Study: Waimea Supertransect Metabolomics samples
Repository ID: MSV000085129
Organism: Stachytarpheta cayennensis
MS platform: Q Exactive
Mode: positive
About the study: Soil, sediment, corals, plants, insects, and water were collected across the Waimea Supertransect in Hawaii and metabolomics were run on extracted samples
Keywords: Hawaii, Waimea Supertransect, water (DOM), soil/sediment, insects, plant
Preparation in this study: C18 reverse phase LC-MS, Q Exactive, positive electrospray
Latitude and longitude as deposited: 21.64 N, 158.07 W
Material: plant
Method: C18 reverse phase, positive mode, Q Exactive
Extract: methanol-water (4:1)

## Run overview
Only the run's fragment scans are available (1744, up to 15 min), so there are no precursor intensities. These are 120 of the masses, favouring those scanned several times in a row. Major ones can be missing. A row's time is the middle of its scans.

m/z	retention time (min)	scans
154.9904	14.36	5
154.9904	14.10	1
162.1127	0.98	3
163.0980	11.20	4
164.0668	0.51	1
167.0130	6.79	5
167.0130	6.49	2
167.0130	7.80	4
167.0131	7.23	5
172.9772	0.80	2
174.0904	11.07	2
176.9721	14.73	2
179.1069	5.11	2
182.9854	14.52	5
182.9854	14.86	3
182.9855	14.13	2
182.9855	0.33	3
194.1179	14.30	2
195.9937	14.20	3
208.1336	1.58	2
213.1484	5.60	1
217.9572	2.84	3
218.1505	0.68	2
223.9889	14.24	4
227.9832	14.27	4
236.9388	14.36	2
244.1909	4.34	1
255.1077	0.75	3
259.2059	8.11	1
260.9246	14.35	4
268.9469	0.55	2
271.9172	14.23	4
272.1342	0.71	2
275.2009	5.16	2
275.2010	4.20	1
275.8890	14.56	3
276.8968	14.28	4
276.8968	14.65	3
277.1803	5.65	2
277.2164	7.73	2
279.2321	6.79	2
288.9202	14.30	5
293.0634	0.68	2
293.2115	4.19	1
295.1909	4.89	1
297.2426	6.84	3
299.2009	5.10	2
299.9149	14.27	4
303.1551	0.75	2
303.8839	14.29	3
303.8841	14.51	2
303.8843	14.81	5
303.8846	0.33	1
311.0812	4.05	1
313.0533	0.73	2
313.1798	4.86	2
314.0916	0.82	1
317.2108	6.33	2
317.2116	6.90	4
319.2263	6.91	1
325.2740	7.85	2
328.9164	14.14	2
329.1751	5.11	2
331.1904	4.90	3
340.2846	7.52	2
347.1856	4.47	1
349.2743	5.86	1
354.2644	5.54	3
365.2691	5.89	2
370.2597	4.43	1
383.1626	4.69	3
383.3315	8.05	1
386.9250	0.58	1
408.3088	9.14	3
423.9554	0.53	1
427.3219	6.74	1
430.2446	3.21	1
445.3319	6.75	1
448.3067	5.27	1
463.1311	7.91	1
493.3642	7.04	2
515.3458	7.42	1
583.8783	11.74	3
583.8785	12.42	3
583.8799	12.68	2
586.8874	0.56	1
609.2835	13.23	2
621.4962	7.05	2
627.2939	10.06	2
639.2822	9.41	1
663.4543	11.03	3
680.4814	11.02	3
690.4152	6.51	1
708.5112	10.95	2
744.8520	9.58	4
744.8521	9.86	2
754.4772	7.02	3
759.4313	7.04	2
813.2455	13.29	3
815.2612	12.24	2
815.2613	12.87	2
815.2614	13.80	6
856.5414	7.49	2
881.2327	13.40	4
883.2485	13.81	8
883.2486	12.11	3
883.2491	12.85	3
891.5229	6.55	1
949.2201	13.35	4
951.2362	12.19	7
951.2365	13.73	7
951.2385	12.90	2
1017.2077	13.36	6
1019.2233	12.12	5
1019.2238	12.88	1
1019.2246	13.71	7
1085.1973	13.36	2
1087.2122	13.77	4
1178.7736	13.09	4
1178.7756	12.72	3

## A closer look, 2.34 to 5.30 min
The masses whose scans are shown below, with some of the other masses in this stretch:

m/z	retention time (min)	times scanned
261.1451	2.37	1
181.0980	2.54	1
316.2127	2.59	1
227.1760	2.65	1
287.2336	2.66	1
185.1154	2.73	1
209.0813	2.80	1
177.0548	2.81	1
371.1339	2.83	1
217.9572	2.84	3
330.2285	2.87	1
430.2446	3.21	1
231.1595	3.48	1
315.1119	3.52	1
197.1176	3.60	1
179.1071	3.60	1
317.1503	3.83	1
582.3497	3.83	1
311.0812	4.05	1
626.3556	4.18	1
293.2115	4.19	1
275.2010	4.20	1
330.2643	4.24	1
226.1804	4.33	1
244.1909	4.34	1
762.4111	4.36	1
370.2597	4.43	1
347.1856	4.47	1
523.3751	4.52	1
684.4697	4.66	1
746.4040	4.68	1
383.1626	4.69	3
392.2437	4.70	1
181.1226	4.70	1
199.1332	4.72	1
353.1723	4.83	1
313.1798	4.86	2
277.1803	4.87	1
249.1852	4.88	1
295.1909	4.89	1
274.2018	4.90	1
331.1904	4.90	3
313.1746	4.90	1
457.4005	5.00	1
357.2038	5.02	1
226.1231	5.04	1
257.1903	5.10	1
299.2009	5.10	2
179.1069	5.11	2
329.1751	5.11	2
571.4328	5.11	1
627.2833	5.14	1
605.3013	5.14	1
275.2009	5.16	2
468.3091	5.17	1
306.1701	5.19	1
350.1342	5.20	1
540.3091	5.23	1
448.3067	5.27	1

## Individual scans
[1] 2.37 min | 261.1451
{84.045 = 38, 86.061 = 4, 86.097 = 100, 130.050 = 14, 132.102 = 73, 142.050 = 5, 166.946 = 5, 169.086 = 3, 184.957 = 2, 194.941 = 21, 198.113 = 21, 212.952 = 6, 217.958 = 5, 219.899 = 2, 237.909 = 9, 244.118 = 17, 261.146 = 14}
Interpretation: Neutral formula C11H20N2O5 ([M+H]+); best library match gamma-Glutamylleucine, SMILES CC(C)CC(N=C(O)CCC(N)C(=O)O)C(=O)O. Regioisomers cannot be ruled out by MS2. (Organic acids and derivatives / Carboxylic acids and derivatives).
Peak assignments: m/z 84.045 C4H6NO+; m/z 86.061 C4H8NO+; m/z 86.097 C5H12N+; m/z 130.050 C5H8NO3+; m/z 132.102 C6H14NO2+; m/z 142.050 C6H8NO3+; m/z 169.086 C9H13O3+ loss of C2H8N2O2; m/z 198.113 C10H16NO3+ loss of CH5NO2; m/z 244.118 C11H18NO5+ loss of NH3; m/z 261.146 precursor

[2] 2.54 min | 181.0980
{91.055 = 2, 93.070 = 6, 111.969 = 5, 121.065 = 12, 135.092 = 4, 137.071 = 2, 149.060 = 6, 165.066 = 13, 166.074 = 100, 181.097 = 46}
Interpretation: Ion formula C9H13N2O2+; adduct and structure open.
Peak assignments: m/z 93.070 C7H9+ loss of C2H4N2O2; m/z 121.065 C8H9O+ loss of CH4N2O; m/z 165.066 C8H9N2O2+ loss of CH4; m/z 166.074 C8H10N2O2+•; m/z 181.097 precursor

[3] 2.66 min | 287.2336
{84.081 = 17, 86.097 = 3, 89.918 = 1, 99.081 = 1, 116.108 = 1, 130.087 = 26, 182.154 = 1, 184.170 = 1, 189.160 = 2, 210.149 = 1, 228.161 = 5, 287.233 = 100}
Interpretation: Ion formula C15H31N2O3+; adduct and structure open. Likely class: Carboxylic acids and derivatives.
Peak assignments: m/z 84.081 C5H10N+; m/z 86.097 C5H12N+; m/z 99.081 C6H11O+; m/z 116.108 C6H14NO+; m/z 130.087 C6H12NO2+; m/z 182.154 C11H20NO+; m/z 184.170 C11H22NO+; m/z 189.160 C9H21N2O2+ loss of C6H10O; m/z 228.161 C12H22NO3+ loss of C3H9N; m/z 287.233 precursor
Ranked candidates for C15H31N2O3 [M]+: CCCCCC(=O)NC(CCCC[N+](C)(C)C)C(=O)O (in silico) (12%); something else (88%)

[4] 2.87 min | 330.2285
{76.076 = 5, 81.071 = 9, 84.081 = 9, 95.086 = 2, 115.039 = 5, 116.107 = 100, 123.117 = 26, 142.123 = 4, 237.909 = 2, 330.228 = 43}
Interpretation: Likely formula C17H31NO5 ([M+H]+, ion C17H32NO5+). Likely class: Fatty Acyls.
Peak assignments: m/z 76.076 C3H10NO+; m/z 81.071 C6H9+; m/z 84.081 C5H10N+; m/z 115.039 C5H7O3+; m/z 116.107 C6H14NO+; m/z 123.117 C9H15+; m/z 142.123 C8H16NO+; m/z 330.228 precursor
Ranked candidates for C17H31NO5 [M+H]+: COCCN1C(C)(C)CC(OC(=O)CCCC(=O)O)CC1(C)C (in silico) (9%); COCCN1C(C)(C)CC(OC(=O)CCC(=O)OC)CC1(C)C (in silico) (6%); something else (85%)

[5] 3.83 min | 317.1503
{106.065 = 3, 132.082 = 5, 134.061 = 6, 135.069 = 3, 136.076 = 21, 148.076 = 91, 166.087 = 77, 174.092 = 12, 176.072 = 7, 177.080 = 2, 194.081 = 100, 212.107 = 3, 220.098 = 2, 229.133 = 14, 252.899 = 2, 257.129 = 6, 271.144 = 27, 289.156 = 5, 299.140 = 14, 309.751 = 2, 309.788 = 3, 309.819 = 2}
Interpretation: Likely formula C17H20N2O4 ([M+H]+, ion C17H21N2O4+).
Peak assignments: m/z 132.082 C9H10N+; m/z 134.061 C8H8NO+; m/z 136.076 C8H10NO+; m/z 148.076 C9H10NO+; m/z 166.087 C9H12NO2+; m/z 174.092 C11H12NO+; m/z 176.072 C10H10NO2+; m/z 194.081 C10H12NO3+; m/z 229.133 C14H17N2O+ loss of C3H4O3; m/z 257.129 C15H17N2O2+ loss of C2H4O2; m/z 271.144 C16H19N2O2+ loss of CH2O2; m/z 289.156 C16H21N2O3+ loss of CO; m/z 299.140 C17H19N2O3+ loss of H2O
Ranked candidates for C17H20N2O4 [M+H]+: Cc1c(C=O)[nH]c(Cc2[nH]c(C=O)c(C)c2CCC(=O)O)c1C (in silico) (13%); Cc1c(C=O)[nH]c(Cc2[nH]c(C=O)c(CCC(=O)O)c2C)c1C (in silico) (3%); something else (84%)

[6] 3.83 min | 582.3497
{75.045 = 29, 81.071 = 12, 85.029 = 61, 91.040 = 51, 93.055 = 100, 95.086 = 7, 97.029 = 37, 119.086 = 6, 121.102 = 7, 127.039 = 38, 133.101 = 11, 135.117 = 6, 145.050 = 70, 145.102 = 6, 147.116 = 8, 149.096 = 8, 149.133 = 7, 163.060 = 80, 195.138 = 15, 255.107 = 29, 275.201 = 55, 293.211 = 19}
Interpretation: Likely formula C27H48O12 ([M+NH4]+, ion C27H52NO12+).
Peak assignments: m/z 75.045 C3H7O2+; m/z 81.071 C6H9+; m/z 85.029 C4H5O2+; m/z 91.040 C3H7O3+; m/z 93.055 C3H9O3+; m/z 95.086 C7H11+; m/z 97.029 C5H5O2+; m/z 119.086 C9H11+; m/z 121.102 C9H13+; m/z 127.039 C6H7O3+; m/z 133.101 C10H13+; m/z 135.117 C10H15+; m/z 145.050 C6H9O4+; m/z 145.102 C11H13+; m/z 147.116 C11H15+; m/z 149.096 C10H13O+; m/z 149.133 C11H17+; m/z 163.060 C6H11O5+; m/z 195.138 C12H19O2+; m/z 255.107 C9H19O8+; m/z 275.201 C18H27O2+; m/z 293.211 C18H29O3+

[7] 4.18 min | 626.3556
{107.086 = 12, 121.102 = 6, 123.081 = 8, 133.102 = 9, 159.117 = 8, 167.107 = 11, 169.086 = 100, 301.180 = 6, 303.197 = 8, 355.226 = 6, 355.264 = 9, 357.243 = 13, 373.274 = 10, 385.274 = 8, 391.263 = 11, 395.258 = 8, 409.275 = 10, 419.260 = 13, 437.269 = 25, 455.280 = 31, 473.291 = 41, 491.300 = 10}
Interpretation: Low-mass fragments fit 159.117 C12H15+, 133.102 C10H13+, 123.081 C8H11O+, 121.102 C9H13+, 107.086 C8H11+. No formula scored well. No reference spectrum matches.

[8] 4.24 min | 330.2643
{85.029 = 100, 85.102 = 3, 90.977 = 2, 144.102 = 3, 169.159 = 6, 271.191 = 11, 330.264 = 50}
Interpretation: Fragments are those of a acylcarnitine. Mass fits CAR 11:0, C18H35NO4, as [M+H]+.
Peak assignments: m/z 85.029 C4H5O2+; m/z 169.159 C11H21O+; m/z 271.191 C15H27O4+ loss of C3H9N; m/z 330.264 precursor

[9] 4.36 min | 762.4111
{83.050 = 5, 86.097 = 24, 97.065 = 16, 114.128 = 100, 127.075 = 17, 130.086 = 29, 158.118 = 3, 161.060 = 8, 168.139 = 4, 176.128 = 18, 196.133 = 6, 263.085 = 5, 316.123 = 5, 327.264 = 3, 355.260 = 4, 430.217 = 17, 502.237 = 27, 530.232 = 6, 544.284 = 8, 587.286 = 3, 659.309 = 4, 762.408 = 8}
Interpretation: Low-mass fragments fit 114.128 C7H16N+, 97.065 C6H9O+, 86.097 C5H12N+, 83.050 C5H7O+. Commonly read as 86.097 (leucine or isoleucine immonium), though other structures fit. No formula scored well. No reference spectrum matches.

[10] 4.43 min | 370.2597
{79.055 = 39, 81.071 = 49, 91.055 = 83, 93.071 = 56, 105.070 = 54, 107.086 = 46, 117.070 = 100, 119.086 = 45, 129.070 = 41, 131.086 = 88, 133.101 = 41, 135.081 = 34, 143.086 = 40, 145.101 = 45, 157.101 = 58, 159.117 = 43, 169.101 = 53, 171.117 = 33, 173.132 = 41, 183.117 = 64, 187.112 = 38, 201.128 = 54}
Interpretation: Likely formula C20H32O5 ([M+NH4]+, ion C20H36NO5+).
Peak assignments: m/z 79.055 C6H7+; m/z 81.071 C6H9+; m/z 91.055 C7H7+; m/z 93.071 C7H9+; m/z 105.070 C8H9+; m/z 107.086 C8H11+; m/z 117.070 C9H9+; m/z 119.086 C9H11+; m/z 129.070 C10H9+; m/z 131.086 C10H11+; m/z 133.101 C10H13+; m/z 135.081 C9H11O+; m/z 143.086 C11H11+; m/z 145.101 C11H13+; m/z 157.101 C12H13+; m/z 159.117 C12H15+; m/z 169.101 C13H13+; m/z 171.117 C13H15+; m/z 173.132 C13H17+; m/z 183.117 C14H15+; m/z 187.112 C13H15O+; m/z 201.128 C14H17O+

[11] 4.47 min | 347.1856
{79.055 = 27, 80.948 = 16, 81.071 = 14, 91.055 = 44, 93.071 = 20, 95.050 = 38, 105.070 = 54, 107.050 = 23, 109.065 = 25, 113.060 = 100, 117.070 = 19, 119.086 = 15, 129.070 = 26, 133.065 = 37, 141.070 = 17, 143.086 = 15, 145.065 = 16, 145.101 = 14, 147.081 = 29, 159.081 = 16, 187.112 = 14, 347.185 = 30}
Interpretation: Ion formula C20H27O5+; adduct and structure open.
Peak assignments: m/z 79.055 C6H7+; m/z 81.071 C6H9+; m/z 91.055 C7H7+; m/z 93.071 C7H9+; m/z 95.050 C6H7O+; m/z 105.070 C8H9+; m/z 107.050 C7H7O+; m/z 109.065 C7H9O+; m/z 113.060 C6H9O2+; m/z 117.070 C9H9+; m/z 119.086 C9H11+; m/z 129.070 C10H9+; m/z 133.065 C9H9O+; m/z 141.070 C11H9+; m/z 143.086 C11H11+; m/z 145.065 C10H9O+; m/z 145.101 C11H13+; m/z 147.081 C10H11O+; m/z 159.081 C11H11O+; m/z 187.112 C13H15O+; m/z 347.185 precursor

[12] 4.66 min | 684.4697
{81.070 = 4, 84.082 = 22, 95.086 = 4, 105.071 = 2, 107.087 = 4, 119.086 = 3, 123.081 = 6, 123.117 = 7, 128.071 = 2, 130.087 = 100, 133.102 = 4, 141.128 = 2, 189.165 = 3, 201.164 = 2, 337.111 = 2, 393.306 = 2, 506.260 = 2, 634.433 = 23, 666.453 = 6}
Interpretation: Ranked ion formulas (unconfirmed): C37H66NO10+ 0.60. If C37H66NO10+: fragments: 634.433 C36H60NO8+, 123.117 C9H15+, 123.081 C8H11O+, 107.087 C8H11+. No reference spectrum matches.

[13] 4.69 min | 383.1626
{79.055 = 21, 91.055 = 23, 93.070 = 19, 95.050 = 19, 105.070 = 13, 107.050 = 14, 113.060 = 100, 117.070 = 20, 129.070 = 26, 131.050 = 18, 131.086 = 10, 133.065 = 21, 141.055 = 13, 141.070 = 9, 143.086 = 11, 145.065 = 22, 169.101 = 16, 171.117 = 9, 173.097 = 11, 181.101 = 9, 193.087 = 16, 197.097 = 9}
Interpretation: Ranked ion formulas (unconfirmed): C19H28O6P+ 0.69. The first would be C19H27O6P as [M+H]+. If C19H28O6P+: fragment formulas: 197.097 C14H13O+, 193.087 C11H13O3+, 181.101 C14H13+, 173.097 C12H13O+, 171.117 C13H15+, 169.101 C13H13+, 145.065 C10H9O+, 143.086 C11H11+, 141.070 C11H9+, 141.055 C7H9O3+, 133.065 C9H9O+, 131.086 C10H11+, 131.050 C9H7O+, 129.070 C10H9+, 117.070 C9H9+, 113.060 C6H9O2+, 107.050 C7H7O+, 105.070 C8H9+, 95.050 C6H7O+, 93.070 C7H9+, 91.055 C7H7+, 79.055 C6H7+. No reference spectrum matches.

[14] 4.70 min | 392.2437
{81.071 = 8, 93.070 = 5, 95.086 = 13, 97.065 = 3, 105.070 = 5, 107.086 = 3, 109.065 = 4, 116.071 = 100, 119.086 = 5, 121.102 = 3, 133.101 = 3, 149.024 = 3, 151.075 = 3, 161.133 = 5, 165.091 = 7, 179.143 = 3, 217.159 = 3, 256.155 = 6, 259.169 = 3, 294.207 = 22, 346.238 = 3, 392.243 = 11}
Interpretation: Ion formula C22H34NO5+; adduct and structure open.
Peak assignments: m/z 81.071 C6H9+; m/z 93.070 C7H9+; m/z 95.086 C7H11+; m/z 105.070 C8H9+; m/z 109.065 C7H9O+; m/z 116.071 C5H10NO2+; m/z 119.086 C9H11+; m/z 161.133 C12H17+; m/z 165.091 C10H13O2+; m/z 256.155 C13H22NO4+; m/z 294.207 C17H28NO3+ loss of C5H6O2; m/z 392.243 precursor

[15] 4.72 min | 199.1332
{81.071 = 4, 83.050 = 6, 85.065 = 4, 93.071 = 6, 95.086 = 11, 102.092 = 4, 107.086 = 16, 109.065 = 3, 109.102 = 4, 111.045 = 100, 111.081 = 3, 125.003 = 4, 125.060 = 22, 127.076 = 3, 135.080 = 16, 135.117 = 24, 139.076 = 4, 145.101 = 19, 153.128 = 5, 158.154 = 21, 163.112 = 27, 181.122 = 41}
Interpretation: Ion formula C11H19O3+; adduct and structure open.
Peak assignments: m/z 81.071 C6H9+; m/z 83.050 C5H7O+; m/z 93.071 C7H9+; m/z 95.086 C7H11+; m/z 107.086 C8H11+ loss of C3H8O3; m/z 109.102 C8H13+ loss of C3H6O3; m/z 111.045 C6H7O2+ loss of C5H12O; m/z 125.060 C7H9O2+ loss of C4H10O; m/z 135.080 C9H11O+; m/z 135.117 C10H15+ loss of CH2O2 + H2O; m/z 145.101 C11H13+ loss of 3 H2O; m/z 153.128 C10H17O+ loss of CH2O2; m/z 163.112 C11H15O+ loss of 2 H2O; m/z 181.122 C11H17O2+ loss of H2O

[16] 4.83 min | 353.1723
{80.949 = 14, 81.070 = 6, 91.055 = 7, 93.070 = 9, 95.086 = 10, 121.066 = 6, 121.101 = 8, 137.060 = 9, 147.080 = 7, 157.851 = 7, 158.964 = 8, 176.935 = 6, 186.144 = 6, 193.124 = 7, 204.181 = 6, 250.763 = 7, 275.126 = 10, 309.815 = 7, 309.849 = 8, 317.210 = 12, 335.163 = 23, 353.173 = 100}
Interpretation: Tentative composition C20H26NaO4+.
Peak assignments: m/z 81.070 C6H9+; m/z 91.055 C7H7+; m/z 93.070 C7H9+; m/z 95.086 C7H11+; m/z 121.066 C8H9O+; m/z 121.101 C9H13+; m/z 137.060 C8H9O2+; m/z 147.080 C10H11O+; m/z 275.126 C14H20NaO4+ loss of C6H6; m/z 335.163 C20H24NaO3+ loss of H2O; m/z 353.173 precursor

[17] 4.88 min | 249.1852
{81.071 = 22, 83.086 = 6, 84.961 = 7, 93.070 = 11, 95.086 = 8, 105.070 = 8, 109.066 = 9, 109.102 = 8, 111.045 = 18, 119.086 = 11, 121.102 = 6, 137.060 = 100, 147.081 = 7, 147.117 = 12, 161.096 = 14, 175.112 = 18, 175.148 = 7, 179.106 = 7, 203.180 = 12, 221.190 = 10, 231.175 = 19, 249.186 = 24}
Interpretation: Ion formula C16H25O2+; adduct and structure open.
Peak assignments: m/z 81.071 C6H9+; m/z 83.086 C6H11+; m/z 93.070 C7H9+; m/z 95.086 C7H11+; m/z 105.070 C8H9+; m/z 109.066 C7H9O+; m/z 109.102 C8H13+; m/z 111.045 C6H7O2+; m/z 119.086 C9H11+; m/z 121.102 C9H13+; m/z 137.060 C8H9O2+; m/z 147.081 C10H11O+; m/z 147.117 C11H15+; m/z 161.096 C11H13O+ loss of C5H12O; m/z 175.112 C12H15O+ loss of C4H10O; m/z 175.148 C13H19+ loss of C3H6O2; m/z 203.180 C15H23+ loss of CH2O2; m/z 221.190 C15H25O+ loss of CO; m/z 231.175 C16H23O+ loss of H2O; m/z 249.186 precursor

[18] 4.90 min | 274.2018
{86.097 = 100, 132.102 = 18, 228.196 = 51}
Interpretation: Likely formula C14H27NO4 ([M+H]+, ion C14H28NO4+). Likely class: Carboxylic acids and derivatives.
Peak assignments: m/z 86.097 C5H12N+; m/z 132.102 C6H14NO2+; m/z 228.196 C13H26NO2+ loss of CH2O2

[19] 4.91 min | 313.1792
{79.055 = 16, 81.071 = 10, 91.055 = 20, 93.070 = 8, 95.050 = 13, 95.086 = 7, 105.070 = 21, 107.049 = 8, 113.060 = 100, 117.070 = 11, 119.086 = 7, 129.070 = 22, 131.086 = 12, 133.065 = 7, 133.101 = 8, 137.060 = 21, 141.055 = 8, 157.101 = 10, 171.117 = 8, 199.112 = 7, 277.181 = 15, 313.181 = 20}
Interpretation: Ion formula C20H25O3+; adduct and structure open.
Peak assignments: m/z 79.055 C6H7+; m/z 81.071 C6H9+; m/z 91.055 C7H7+; m/z 93.070 C7H9+; m/z 95.050 C6H7O+; m/z 95.086 C7H11+; m/z 105.070 C8H9+; m/z 107.049 C7H7O+; m/z 113.060 C6H9O2+; m/z 117.070 C9H9+; m/z 119.086 C9H11+; m/z 129.070 C10H9+; m/z 131.086 C10H11+; m/z 133.065 C9H9O+; m/z 133.101 C10H13+; m/z 137.060 C8H9O2+; m/z 141.055 C7H9O3+; m/z 157.101 C12H13+; m/z 171.117 C13H15+; m/z 199.112 C14H15O+; m/z 313.181 precursor

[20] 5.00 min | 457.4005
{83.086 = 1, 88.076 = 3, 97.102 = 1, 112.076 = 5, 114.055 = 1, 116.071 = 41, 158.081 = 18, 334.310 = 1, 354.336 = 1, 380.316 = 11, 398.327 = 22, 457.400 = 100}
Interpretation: Ion formula C26H53N2O4+; adduct and structure open.
Peak assignments: m/z 88.076 C4H10NO+; m/z 112.076 C6H10NO+; m/z 116.071 C5H10NO2+; m/z 158.081 C7H12NO3+; m/z 398.327 C23H44NO4+ loss of C3H9N; m/z 457.400 precursor

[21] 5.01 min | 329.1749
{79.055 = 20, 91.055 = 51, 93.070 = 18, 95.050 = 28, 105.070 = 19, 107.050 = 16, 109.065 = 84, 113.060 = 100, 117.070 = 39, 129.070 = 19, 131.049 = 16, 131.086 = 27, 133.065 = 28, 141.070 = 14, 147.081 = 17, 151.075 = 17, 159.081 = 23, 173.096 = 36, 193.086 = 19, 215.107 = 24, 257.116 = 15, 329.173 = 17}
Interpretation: Likely formula C20H24O4 ([M+H]+, ion C20H25O4+).
Peak assignments: m/z 79.055 C6H7+; m/z 91.055 C7H7+; m/z 93.070 C7H9+; m/z 95.050 C6H7O+; m/z 105.070 C8H9+; m/z 107.050 C7H7O+; m/z 109.065 C7H9O+; m/z 113.060 C6H9O2+; m/z 117.070 C9H9+; m/z 129.070 C10H9+; m/z 131.049 C9H7O+; m/z 131.086 C10H11+; m/z 133.065 C9H9O+; m/z 141.070 C11H9+; m/z 147.081 C10H11O+; m/z 151.075 C9H11O2+; m/z 159.081 C11H11O+; m/z 173.096 C12H13O+; m/z 193.086 C11H13O3+; m/z 215.107 C14H15O2+; m/z 329.173 precursor
Ranked candidates for C20H24O4 [M+H]+: Crocetin, CC(C=CC=C(C)C(=O)O)=CC=CC=C(C)C=CC=C(C)C(=O)O (14%); something else (86%)

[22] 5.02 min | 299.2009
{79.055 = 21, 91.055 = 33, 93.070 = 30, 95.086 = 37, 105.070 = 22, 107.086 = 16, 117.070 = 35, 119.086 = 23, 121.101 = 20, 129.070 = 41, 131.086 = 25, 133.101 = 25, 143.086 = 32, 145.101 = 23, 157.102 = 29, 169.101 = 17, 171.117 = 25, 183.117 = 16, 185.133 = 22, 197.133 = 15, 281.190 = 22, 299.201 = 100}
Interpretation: Ion formula C20H27O2+; adduct and structure open.
Peak assignments: m/z 79.055 C6H7+; m/z 91.055 C7H7+; m/z 93.070 C7H9+; m/z 95.086 C7H11+; m/z 105.070 C8H9+; m/z 107.086 C8H11+; m/z 117.070 C9H9+; m/z 119.086 C9H11+; m/z 121.101 C9H13+; m/z 129.070 C10H9+; m/z 131.086 C10H11+; m/z 133.101 C10H13+; m/z 143.086 C11H11+; m/z 145.101 C11H13+; m/z 157.102 C12H13+; m/z 169.101 C13H13+; m/z 171.117 C13H15+; m/z 183.117 C14H15+; m/z 185.133 C14H17+; m/z 197.133 C15H17+; m/z 281.190 C20H25O+ loss of H2O; m/z 299.201 precursor

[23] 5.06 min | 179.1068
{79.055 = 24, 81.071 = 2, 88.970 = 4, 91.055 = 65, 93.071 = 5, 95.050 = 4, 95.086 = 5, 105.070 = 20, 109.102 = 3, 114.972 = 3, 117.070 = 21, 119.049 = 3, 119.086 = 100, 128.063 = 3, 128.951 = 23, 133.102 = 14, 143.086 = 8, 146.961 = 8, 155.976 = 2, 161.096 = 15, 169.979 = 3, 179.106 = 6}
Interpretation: Likely formula C11H14O2 ([M+H]+, ion C11H15O2+).
Peak assignments: m/z 79.055 C6H7+; m/z 91.055 C7H7+ loss of C4H8O2; m/z 93.071 C7H9+ loss of C4H6O2; m/z 95.086 C7H11+ loss of C4H4O2; m/z 105.070 C8H9+ loss of C3H6O2; m/z 117.070 C9H9+ loss of C2H6O2; m/z 119.086 C9H11+ loss of C2H4O2; m/z 133.102 C10H13+ loss of CH2O2; m/z 143.086 C11H11+ loss of 2 H2O; m/z 161.096 C11H13O+ loss of H2O; m/z 179.106 precursor

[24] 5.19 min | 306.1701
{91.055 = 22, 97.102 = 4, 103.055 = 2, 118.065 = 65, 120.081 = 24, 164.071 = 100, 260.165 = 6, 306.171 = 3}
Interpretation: Ion formula C17H24NO4+; adduct and structure open. Likely class: Carboxylic acids and derivatives.
Peak assignments: m/z 91.055 C7H7+; m/z 118.065 C8H8N+; m/z 120.081 C8H10N+; m/z 164.071 C9H10NO2+; m/z 260.165 C16H22NO2+ loss of CH2O2; m/z 306.171 precursor

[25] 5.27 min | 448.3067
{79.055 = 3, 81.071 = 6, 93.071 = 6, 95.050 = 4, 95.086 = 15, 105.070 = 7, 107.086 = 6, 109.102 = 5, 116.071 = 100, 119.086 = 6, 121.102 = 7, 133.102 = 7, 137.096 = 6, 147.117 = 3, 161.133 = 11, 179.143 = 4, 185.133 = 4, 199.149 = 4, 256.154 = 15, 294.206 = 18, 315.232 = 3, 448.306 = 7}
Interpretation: Ion formula C26H42NO5+; adduct and structure open.
Peak assignments: m/z 81.071 C6H9+; m/z 93.071 C7H9+; m/z 95.086 C7H11+; m/z 105.070 C8H9+; m/z 107.086 C8H11+; m/z 109.102 C8H13+; m/z 116.071 C5H10NO2+; m/z 119.086 C9H11+; m/z 121.102 C9H13+; m/z 133.102 C10H13+; m/z 137.096 C9H13O+; m/z 161.133 C12H17+; m/z 179.143 C12H19O+; m/z 448.306 precursor

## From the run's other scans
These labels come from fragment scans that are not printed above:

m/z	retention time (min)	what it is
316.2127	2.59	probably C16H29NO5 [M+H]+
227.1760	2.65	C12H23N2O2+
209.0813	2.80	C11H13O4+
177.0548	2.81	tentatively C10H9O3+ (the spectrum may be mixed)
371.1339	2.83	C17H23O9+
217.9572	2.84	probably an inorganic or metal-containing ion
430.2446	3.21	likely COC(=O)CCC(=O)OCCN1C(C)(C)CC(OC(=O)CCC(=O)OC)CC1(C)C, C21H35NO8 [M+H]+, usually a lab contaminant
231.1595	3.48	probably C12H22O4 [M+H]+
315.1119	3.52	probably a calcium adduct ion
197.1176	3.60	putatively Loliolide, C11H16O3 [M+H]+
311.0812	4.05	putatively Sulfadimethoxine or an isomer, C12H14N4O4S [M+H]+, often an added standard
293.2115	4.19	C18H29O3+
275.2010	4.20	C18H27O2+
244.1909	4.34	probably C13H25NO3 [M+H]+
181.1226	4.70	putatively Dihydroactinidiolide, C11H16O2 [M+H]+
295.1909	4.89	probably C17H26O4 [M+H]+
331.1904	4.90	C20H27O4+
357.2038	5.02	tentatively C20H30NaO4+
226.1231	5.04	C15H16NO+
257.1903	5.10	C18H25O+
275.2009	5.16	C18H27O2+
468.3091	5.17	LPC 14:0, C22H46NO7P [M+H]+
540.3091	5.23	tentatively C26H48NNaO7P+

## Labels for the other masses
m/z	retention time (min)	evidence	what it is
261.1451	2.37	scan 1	putatively gamma-Glutamylleucine or an isomer, C11H20N2O5 [M+H]+
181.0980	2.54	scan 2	C9H13N2O2+
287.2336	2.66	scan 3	C15H31N2O3+
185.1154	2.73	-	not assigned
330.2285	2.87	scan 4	probably C17H31NO5 [M+H]+
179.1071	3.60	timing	probably [M+H-H2O]+ of the molecule that gives 197.1176 (putatively Loliolide)
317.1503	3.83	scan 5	probably C17H20N2O4 [M+H]+
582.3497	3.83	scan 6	probably C27H48O12 [M+NH4]+
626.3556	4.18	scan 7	not assigned
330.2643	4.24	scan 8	CAR 11:0, C18H35NO4 [M+H]+
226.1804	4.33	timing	probably [M+H-H2O]+ of the molecule that gives 244.1909 (C13H25NO3)
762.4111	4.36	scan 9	not assigned
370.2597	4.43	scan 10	probably C20H32O5 [M+NH4]+
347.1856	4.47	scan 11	C20H27O5+
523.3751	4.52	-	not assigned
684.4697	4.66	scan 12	not assigned
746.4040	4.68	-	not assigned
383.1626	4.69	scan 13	not assigned
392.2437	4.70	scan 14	C22H34NO5+
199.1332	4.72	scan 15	C11H19O3+
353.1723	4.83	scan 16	tentatively C20H26NaO4+
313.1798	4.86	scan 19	C20H25O3+
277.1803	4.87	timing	probably [M+H-H2O]+ of the molecule that gives 295.1909 (C17H26O4)
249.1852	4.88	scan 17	C16H25O2+
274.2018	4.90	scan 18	probably C14H27NO4 [M+H]+
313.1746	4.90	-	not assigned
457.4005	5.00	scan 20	C26H53N2O4+
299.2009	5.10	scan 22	C20H27O2+
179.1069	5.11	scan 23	probably C11H14O2 [M+H]+
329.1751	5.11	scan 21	probably C20H24O4 [M+H]+
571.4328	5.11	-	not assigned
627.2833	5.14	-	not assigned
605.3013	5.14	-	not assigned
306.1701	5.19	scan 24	C17H24NO4+
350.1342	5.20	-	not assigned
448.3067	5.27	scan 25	C26H42NO5+

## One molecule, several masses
- At 3.60 min, 2 masses probably come from one molecule, putatively Loliolide (C11H16O3): 197.1176 [M+H]+ and 179.1071 [M+H-H2O]+.
- At 4.34 min, 2 masses probably come from one molecule, C13H25NO3: 244.1909 [M+H]+ and 226.1804 [M+H-H2O]+.
- At 4.89 min, 2 masses probably come from one molecule, C17H26O4: 295.1909 [M+H]+ and 277.1803 [M+H-H2O]+.